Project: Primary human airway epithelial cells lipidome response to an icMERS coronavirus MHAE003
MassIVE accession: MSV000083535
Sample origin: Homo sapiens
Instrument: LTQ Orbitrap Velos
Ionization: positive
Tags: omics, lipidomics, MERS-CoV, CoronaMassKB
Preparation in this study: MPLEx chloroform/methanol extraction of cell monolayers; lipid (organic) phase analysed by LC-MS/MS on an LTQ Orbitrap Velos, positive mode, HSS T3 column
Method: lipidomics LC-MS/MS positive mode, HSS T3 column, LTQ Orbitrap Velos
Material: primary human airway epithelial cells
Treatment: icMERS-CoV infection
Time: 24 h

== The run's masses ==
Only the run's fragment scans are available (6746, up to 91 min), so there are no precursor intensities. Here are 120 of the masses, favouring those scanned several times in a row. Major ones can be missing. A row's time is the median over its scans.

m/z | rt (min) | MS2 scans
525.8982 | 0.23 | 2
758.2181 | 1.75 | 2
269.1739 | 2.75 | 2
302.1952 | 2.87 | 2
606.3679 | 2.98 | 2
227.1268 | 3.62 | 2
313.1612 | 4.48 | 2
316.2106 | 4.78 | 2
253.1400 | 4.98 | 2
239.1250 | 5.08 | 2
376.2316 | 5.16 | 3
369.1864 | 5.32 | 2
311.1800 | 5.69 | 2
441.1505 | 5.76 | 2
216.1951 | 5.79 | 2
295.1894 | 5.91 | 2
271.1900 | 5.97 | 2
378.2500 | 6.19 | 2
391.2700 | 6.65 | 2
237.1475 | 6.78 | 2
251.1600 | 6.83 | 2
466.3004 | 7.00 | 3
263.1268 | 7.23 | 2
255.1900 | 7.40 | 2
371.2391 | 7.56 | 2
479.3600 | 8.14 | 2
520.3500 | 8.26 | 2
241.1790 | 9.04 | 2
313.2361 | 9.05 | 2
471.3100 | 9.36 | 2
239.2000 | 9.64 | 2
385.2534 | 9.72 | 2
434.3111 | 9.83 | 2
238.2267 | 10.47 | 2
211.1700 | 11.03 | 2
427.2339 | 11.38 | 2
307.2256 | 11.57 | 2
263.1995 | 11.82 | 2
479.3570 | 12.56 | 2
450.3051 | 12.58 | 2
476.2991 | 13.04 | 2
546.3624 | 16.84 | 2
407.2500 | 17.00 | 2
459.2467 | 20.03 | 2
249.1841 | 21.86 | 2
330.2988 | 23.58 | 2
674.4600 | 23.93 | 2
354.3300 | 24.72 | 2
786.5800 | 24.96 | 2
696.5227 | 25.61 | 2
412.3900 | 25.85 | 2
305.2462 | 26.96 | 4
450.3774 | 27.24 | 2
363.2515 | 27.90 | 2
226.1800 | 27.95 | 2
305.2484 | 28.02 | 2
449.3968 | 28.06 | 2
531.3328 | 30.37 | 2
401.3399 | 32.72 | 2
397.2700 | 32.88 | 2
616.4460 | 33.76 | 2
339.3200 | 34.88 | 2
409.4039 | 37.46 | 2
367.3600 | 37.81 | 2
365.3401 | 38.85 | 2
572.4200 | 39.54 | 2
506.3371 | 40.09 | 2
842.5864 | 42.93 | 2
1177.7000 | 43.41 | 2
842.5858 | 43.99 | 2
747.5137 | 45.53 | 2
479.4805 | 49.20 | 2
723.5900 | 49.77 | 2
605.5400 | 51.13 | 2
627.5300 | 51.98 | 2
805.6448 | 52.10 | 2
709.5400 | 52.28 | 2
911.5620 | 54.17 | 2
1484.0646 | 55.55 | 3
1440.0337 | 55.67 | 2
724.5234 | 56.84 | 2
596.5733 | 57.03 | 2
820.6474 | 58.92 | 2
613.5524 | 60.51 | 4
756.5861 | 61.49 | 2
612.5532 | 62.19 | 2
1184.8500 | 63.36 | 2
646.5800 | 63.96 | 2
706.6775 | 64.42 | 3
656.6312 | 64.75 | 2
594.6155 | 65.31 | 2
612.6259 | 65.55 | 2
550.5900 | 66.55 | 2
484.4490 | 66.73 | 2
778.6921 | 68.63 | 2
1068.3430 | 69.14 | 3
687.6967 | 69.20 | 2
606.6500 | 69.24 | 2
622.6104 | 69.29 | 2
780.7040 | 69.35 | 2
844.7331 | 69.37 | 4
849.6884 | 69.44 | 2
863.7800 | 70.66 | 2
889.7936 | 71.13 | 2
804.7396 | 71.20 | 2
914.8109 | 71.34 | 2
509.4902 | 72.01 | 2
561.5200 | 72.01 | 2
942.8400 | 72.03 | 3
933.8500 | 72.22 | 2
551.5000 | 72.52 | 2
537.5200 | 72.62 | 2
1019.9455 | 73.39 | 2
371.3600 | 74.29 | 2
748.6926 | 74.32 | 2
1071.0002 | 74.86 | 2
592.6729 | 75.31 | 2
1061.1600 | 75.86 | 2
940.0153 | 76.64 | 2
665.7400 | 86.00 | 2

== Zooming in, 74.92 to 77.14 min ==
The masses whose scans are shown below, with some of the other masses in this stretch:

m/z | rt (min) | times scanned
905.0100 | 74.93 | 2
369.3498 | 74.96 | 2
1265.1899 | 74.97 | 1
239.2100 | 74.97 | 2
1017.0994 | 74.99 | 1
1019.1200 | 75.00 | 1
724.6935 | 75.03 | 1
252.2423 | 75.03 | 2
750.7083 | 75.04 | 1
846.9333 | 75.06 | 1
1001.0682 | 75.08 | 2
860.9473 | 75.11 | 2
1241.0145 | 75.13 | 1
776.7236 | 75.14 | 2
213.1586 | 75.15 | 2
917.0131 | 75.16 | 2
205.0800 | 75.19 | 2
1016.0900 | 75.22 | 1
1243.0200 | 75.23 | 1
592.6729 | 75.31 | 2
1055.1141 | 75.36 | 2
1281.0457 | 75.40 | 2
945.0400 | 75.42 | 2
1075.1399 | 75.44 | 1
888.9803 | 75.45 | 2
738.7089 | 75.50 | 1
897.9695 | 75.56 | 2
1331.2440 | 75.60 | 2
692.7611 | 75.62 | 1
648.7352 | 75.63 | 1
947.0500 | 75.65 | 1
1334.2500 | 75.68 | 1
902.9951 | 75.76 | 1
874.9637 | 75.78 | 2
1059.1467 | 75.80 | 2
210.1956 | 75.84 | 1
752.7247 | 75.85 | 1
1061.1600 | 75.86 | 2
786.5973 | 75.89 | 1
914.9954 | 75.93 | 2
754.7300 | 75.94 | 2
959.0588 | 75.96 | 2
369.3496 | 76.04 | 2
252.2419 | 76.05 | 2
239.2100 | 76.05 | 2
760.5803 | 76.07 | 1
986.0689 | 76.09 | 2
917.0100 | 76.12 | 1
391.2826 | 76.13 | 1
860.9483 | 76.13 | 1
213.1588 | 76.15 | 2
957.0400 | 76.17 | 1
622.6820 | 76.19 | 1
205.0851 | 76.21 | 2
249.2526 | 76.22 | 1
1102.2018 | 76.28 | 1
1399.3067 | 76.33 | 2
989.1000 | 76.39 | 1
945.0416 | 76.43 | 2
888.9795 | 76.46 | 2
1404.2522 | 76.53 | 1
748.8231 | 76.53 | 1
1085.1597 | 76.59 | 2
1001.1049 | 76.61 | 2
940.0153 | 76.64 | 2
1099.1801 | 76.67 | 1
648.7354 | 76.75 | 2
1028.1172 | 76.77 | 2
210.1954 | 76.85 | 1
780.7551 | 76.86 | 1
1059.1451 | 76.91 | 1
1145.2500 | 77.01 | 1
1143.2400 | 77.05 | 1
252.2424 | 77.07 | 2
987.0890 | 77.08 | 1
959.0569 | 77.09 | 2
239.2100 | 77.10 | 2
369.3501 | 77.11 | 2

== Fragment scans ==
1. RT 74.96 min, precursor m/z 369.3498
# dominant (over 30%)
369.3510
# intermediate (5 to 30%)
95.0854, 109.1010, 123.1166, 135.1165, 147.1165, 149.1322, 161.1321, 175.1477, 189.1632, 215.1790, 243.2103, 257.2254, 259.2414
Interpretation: Composition C27H45+; not identified further. Class: Steroids and steroid derivatives.
Peak formulas, by exact mass:
- 369.3510: precursor
- 259.2414: C19H31+
- 257.2254: C19H29+
- 243.2103: C18H27+
- 215.1790: C16H23+
- 189.1632: C14H21+
- 175.1477: C13H19+
- 161.1321: C12H17+
- 149.1322: C11H17+
- 147.1165: C11H15+
- 135.1165: C10H15+
- 123.1166: C9H15+
- 109.1010: C8H13+
- 95.0854: C7H11+

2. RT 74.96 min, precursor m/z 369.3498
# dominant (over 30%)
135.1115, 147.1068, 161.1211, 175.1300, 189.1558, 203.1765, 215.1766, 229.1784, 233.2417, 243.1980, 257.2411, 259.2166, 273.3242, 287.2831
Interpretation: Composition C27H45+; not identified further. A better scan would help confirm this. Some main peaks are unassigned, so the spectrum may be mixed.

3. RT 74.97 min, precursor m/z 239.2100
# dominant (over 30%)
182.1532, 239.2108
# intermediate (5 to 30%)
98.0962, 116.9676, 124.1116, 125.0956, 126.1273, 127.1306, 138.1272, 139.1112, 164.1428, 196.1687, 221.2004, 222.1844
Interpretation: Likely formula C14H26N2O ([M+H]+, ion C14H27N2O+).
Peak formulas, by exact mass:
- 239.2108: precursor
- 222.1844: C14H24NO+ (NH3 lost)
- 221.2004: C14H25N2+ (H2O lost)
- 196.1687: C12H22NO+ (C2H5N lost)
- 182.1532: C11H20NO+ (C3H7N lost)
- 164.1428: C11H18N+ (C3H9NO lost)
- 139.1112: C9H15O+
- 138.1272: C9H16N+
- 126.1273: C8H16N+
- 125.0956: C8H13O+
- 124.1116: C8H14N+
- 98.0962: C6H12N+

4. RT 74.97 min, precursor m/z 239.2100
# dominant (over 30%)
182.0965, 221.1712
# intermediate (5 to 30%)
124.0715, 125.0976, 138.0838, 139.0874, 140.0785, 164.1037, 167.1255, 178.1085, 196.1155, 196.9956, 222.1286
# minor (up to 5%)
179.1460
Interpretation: Composition C14H27N2O+; not identified further. A better scan would help confirm this. Some main peaks are unassigned, so the spectrum may be mixed.

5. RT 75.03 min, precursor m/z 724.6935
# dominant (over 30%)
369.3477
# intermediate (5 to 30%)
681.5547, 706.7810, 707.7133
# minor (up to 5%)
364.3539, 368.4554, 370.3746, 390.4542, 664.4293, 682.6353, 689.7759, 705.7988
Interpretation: Lipid: CE 22:1 (C49H86O2, [M+NH4]+).

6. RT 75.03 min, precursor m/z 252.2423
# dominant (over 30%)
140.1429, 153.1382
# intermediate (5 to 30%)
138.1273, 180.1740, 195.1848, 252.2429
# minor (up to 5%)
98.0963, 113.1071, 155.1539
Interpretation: Likely formula C15H29N3 ([M+H]+, ion C15H30N3+).
Peak formulas, by exact mass:
- 252.2429: precursor
- 195.1848: C12H23N2+ (C3H7N lost)
- 180.1740: C12H22N+ (C3H8N2 lost)
- 155.1539: C9H19N2+ (C6H11N lost)
- 153.1382: C9H17N2+ (C6H13N lost)
- 140.1429: C9H18N+
- 138.1273: C9H16N+
- 98.0963: C6H12N+

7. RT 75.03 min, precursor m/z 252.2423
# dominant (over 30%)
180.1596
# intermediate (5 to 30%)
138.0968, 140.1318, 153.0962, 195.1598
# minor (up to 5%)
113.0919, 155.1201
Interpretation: Composition C15H30N3+; not identified further. A better scan would help confirm this. Some main peaks are unassigned, so the spectrum may be mixed.

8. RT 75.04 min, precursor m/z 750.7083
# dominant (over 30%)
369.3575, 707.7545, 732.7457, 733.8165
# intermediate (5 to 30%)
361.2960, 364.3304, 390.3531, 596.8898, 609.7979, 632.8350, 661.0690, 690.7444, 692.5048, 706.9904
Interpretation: Best ion formula, uncertain: C51H92NO2+.

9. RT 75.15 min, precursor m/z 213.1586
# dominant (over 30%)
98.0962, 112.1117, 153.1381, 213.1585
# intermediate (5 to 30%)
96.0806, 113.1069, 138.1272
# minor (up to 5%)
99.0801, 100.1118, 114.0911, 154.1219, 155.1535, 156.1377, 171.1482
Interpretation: Likely formula C11H20N2O2 ([M+H]+, ion C11H21N2O2+).
Peak formulas, by exact mass:
- 213.1585: precursor
- 154.1219: C9H16NO+ (C2H5NO lost)
- 153.1381: C9H17N2+ (C2H4O2 lost)
- 138.1272: C9H16N+ (C2H5NO2 lost)
- 113.1069: C6H13N2+
- 112.1117: C7H14N+
- 100.1118: C6H14N+
- 98.0962: C6H12N+
- 96.0806: C6H10N+

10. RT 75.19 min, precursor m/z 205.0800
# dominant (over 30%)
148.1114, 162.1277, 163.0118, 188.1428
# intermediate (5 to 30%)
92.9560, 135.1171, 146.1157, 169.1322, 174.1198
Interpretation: Not annotated.

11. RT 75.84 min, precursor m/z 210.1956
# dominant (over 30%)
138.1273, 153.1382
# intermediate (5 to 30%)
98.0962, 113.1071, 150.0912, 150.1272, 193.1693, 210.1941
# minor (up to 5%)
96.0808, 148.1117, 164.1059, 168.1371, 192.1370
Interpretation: Likely formula C12H23N3 ([M+H]+, ion C12H24N3+).
Peak formulas, by exact mass:
- 210.1941: precursor
- 193.1693: C12H21N2+ (NH3 lost)
- 153.1382: C9H17N2+ (C3H7N lost)
- 150.1272: C10H16N+ (C2H8N2 lost)
- 138.1273: C9H16N+ (C3H8N2 lost)
- 113.1071: C6H13N2+ (C6H11N lost)
- 98.0962: C6H12N+

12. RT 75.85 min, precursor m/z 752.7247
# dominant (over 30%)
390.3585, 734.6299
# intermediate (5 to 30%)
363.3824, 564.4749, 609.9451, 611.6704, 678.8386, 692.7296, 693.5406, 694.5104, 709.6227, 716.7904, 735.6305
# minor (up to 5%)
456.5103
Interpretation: Best ion formula, uncertain: C51H94NO2+. Some main peaks are unassigned, so the spectrum may be mixed.

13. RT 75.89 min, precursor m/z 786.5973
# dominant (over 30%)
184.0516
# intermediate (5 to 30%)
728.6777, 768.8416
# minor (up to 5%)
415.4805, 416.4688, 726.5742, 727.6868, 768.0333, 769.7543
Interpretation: Best ion formula, uncertain: C44H85NO8P+. A better scan would help confirm this.

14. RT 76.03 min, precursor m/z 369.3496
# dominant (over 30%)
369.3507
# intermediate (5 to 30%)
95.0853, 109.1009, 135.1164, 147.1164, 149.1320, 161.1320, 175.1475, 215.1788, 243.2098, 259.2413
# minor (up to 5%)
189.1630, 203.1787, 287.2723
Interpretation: Composition C27H45+; not identified further. Class: Steroids and steroid derivatives.
Peak formulas, by exact mass:
- 369.3507: precursor
- 287.2723: C21H35+ (C6H10 lost)
- 259.2413: C19H31+
- 243.2098: C18H27+
- 215.1788: C16H23+
- 203.1787: C15H23+
- 189.1630: C14H21+
- 175.1475: C13H19+
- 161.1320: C12H17+
- 149.1320: C11H17+
- 147.1164: C11H15+
- 135.1164: C10H15+
- 109.1009: C8H13+
- 95.0853: C7H11+

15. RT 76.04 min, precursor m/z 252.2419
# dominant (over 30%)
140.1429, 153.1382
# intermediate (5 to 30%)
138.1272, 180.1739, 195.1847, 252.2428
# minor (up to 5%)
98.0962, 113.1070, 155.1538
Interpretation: Likely formula C15H29N3 ([M+H]+, ion C15H30N3+).
Peak formulas, by exact mass:
- 252.2428: precursor
- 195.1847: C12H23N2+ (C3H7N lost)
- 180.1739: C12H22N+ (C3H8N2 lost)
- 155.1538: C9H19N2+ (C6H11N lost)
- 153.1382: C9H17N2+ (C6H13N lost)
- 140.1429: C9H18N+
- 138.1272: C9H16N+

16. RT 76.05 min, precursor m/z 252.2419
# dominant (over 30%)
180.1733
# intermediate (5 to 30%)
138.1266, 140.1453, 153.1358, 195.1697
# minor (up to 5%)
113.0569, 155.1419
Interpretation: Likely formula C15H29N3 ([M+H]+, ion C15H30N3+). A better scan would help confirm this.
Peak formulas, by exact mass:
- 180.1733: C12H22N+ (C3H8N2 lost)
- 138.1266: C9H16N+

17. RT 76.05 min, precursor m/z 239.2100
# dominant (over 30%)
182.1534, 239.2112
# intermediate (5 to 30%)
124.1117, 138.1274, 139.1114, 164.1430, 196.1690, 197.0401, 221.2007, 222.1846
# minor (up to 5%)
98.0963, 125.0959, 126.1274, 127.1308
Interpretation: Likely formula C14H26N2O ([M+H]+, ion C14H27N2O+).
Peak formulas, by exact mass:
- 239.2112: precursor
- 222.1846: C14H24NO+ (NH3 lost)
- 221.2007: C14H25N2+ (H2O lost)
- 196.1690: C12H22NO+ (C2H5N lost)
- 182.1534: C11H20NO+ (C3H7N lost)
- 164.1430: C11H18N+ (C3H9NO lost)
- 139.1114: C9H15O+
- 138.1274: C9H16N+
- 126.1274: C8H16N+
- 125.0959: C8H13O+
- 124.1117: C8H14N+
- 98.0963: C6H12N+

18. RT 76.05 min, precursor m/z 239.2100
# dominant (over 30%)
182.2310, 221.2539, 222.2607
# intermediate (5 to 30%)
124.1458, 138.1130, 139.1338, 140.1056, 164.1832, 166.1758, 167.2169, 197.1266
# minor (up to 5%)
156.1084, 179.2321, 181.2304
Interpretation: Composition C14H27N2O+; not identified further. A better scan would help confirm this. Some main peaks are unassigned, so the spectrum may be mixed.

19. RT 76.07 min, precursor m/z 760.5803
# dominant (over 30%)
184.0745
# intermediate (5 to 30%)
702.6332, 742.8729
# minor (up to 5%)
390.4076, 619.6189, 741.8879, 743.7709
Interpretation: Likely formula C42H82NO8P ([M+H]+, ion C42H83NO8P+). Class: Glycerophospholipids.

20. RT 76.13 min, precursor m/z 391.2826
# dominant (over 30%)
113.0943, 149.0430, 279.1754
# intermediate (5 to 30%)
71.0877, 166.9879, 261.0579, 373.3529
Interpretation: Best ion formula, uncertain: C24H39O4+. A better scan would help confirm this. Some main peaks are unassigned, so the spectrum may be mixed.

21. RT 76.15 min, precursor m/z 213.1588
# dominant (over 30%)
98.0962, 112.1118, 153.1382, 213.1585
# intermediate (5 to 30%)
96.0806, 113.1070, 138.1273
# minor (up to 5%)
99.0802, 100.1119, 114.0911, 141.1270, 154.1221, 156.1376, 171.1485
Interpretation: Likely formula C11H20N2O2 ([M+H]+, ion C11H21N2O2+).
Peak formulas, by exact mass:
- 213.1585: precursor
- 154.1221: C9H16NO+ (C2H5NO lost)
- 153.1382: C9H17N2+ (C2H4O2 lost)
- 138.1273: C9H16N+ (C2H5NO2 lost)
- 114.0911: C6H12NO+ (C5H9NO lost)
- 113.1070: C6H13N2+
- 112.1118: C7H14N+
- 100.1119: C6H14N+
- 98.0962: C6H12N+
- 96.0806: C6H10N+

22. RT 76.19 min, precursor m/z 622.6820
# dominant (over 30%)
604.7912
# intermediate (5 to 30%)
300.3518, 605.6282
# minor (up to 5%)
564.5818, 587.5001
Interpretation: Best ion formula, uncertain: C42H88NO+. A better scan would help confirm this.

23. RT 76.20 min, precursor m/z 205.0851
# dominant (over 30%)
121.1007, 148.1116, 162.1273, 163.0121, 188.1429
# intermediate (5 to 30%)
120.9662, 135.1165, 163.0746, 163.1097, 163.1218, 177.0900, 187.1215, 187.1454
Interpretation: Best ion formula, uncertain: C12H13O3+. A better scan would help confirm this.

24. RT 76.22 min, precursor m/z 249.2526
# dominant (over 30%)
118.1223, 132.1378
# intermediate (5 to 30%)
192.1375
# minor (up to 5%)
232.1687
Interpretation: Fragments with one fitting formula: 132.1378 C7H18NO+, 118.1223 C6H16NO+.

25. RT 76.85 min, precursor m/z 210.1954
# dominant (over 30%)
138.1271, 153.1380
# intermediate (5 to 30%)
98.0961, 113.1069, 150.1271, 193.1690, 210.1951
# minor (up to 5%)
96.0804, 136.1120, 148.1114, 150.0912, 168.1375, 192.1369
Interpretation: Likely formula C12H23N3 ([M+H]+, ion C12H24N3+).
Peak formulas, by exact mass:
- 210.1951: precursor
- 193.1690: C12H21N2+ (NH3 lost)
- 153.1380: C9H17N2+ (C3H7N lost)
- 150.1271: C10H16N+ (C2H8N2 lost)
- 138.1271: C9H16N+ (C3H8N2 lost)
- 113.1069: C6H13N2+ (C6H11N lost)
- 98.0961: C6H12N+
- 96.0804: C6H10N+

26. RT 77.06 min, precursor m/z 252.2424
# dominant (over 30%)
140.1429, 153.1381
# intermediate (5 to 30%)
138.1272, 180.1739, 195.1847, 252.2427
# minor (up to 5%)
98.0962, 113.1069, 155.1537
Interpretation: Likely formula C15H29N3 ([M+H]+, ion C15H30N3+).
Peak formulas, by exact mass:
- 252.2427: precursor
- 195.1847: C12H23N2+ (C3H7N lost)
- 180.1739: C12H22N+ (C3H8N2 lost)
- 155.1537: C9H19N2+ (C6H11N lost)
- 153.1381: C9H17N2+ (C6H13N lost)
- 140.1429: C9H18N+
- 138.1272: C9H16N+

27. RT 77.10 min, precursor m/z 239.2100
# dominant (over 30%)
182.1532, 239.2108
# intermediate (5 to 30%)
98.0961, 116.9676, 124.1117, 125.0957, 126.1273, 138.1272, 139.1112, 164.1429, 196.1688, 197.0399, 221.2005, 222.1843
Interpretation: Likely formula C14H26N2O ([M+H]+, ion C14H27N2O+).
Peak formulas, by exact mass:
- 239.2108: precursor
- 222.1843: C14H24NO+ (NH3 lost)
- 221.2005: C14H25N2+ (H2O lost)
- 196.1688: C12H22NO+ (C2H5N lost)
- 182.1532: C11H20NO+ (C3H7N lost)
- 164.1429: C11H18N+ (C3H9NO lost)
- 139.1112: C9H15O+
- 138.1272: C9H16N+
- 126.1273: C8H16N+
- 125.0957: C8H13O+
- 124.1117: C8H14N+
- 98.0961: C6H12N+

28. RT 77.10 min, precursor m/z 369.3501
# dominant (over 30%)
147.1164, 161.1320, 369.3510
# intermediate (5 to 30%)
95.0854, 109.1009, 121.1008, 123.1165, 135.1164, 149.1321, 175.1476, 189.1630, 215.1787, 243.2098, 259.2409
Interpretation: Composition C27H45+; not identified further. Class: Steroids and steroid derivatives.
Peak formulas, by exact mass:
- 369.3510: precursor
- 259.2409: C19H31+
- 243.2098: C18H27+
- 215.1787: C16H23+
- 189.1630: C14H21+
- 175.1476: C13H19+
- 161.1320: C12H17+
- 149.1321: C11H17+
- 147.1164: C11H15+
- 135.1164: C10H15+
- 123.1165: C9H15+
- 121.1008: C9H13+
- 109.1009: C8H13+
- 95.0854: C7H11+

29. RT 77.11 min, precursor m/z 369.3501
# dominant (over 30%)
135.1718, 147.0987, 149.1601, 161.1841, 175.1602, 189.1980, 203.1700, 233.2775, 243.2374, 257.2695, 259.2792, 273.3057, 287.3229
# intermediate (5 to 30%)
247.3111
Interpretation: Composition C27H45+; not identified further. A better scan would help confirm this. Some main peaks are unassigned, so the spectrum may be mixed.

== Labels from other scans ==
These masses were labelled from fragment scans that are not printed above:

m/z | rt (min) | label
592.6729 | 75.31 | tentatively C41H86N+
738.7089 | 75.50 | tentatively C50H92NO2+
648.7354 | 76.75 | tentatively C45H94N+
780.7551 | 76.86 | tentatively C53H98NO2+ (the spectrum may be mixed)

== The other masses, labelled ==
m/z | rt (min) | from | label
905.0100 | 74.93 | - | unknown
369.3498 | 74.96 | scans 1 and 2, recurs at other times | C27H45+ (perhaps background, or a peak's tail)
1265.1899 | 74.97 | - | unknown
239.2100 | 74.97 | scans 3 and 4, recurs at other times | probably C14H26N2O [M+H]+ (perhaps background, or a peak's tail)
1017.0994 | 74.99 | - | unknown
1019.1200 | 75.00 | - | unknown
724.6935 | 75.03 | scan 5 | CE 22:1, C49H86O2 [M+NH4]+
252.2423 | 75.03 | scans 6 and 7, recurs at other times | probably C15H29N3 [M+H]+ (perhaps background, or a peak's tail)
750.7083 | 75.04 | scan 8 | tentatively C51H92NO2+
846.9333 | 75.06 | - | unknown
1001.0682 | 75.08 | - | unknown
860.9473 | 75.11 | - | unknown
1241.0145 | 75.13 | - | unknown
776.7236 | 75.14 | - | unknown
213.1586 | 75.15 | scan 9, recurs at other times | probably C11H20N2O2 [M+H]+ (perhaps background, or a peak's tail)
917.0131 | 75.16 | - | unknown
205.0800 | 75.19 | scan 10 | unknown
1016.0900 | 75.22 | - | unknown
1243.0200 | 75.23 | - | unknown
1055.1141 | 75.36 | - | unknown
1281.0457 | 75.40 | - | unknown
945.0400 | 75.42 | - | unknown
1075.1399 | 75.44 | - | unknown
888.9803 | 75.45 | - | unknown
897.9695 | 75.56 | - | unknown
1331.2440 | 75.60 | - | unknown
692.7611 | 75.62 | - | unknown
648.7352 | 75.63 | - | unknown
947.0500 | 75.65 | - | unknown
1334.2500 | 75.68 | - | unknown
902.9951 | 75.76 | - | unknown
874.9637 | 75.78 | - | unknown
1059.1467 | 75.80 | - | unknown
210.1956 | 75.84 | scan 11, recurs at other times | probably C12H23N3 [M+H]+ (perhaps background, or a peak's tail)
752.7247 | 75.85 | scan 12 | tentatively C51H94NO2+ (the spectrum may be mixed)
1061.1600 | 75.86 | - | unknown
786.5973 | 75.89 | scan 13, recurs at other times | tentatively C44H85NO8P+ (perhaps background, or a peak's tail)
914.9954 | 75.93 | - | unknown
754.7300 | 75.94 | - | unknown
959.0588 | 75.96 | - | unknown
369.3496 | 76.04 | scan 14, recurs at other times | C27H45+ (perhaps background, or a peak's tail)
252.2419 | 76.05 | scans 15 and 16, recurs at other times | probably C15H29N3 [M+H]+ (perhaps background, or a peak's tail)
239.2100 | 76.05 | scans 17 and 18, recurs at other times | probably C14H26N2O [M+H]+ (perhaps background, or a peak's tail)
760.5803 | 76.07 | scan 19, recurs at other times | probably C42H82NO8P [M+H]+ (perhaps background, or a peak's tail)
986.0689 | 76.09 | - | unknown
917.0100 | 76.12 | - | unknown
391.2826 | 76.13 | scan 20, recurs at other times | tentatively C24H39O4+ (the spectrum may be mixed) (perhaps background, or a peak's tail)
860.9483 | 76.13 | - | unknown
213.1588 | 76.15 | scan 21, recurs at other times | probably C11H20N2O2 [M+H]+ (perhaps background, or a peak's tail)
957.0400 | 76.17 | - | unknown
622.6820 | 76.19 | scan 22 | tentatively C42H88NO+
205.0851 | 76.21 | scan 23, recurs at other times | tentatively C12H13O3+ (perhaps background, or a peak's tail)
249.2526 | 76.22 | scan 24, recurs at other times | unknown (perhaps background, or a peak's tail)
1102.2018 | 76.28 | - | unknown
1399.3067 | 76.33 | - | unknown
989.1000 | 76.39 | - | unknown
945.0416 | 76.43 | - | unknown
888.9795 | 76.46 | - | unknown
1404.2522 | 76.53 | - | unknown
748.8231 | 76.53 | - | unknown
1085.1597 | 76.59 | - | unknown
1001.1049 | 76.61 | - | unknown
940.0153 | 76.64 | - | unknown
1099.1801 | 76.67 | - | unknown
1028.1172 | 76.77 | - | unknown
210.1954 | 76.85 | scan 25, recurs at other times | probably C12H23N3 [M+H]+ (perhaps background, or a peak's tail)
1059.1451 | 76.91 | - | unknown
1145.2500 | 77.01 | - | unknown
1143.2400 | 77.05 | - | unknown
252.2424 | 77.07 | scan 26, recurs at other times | probably C15H29N3 [M+H]+ (perhaps background, or a peak's tail)
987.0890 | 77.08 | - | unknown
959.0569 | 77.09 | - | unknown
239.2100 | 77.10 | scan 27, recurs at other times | probably C14H26N2O [M+H]+ (perhaps background, or a peak's tail)
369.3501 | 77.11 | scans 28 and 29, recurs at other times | C27H45+ (perhaps background, or a peak's tail)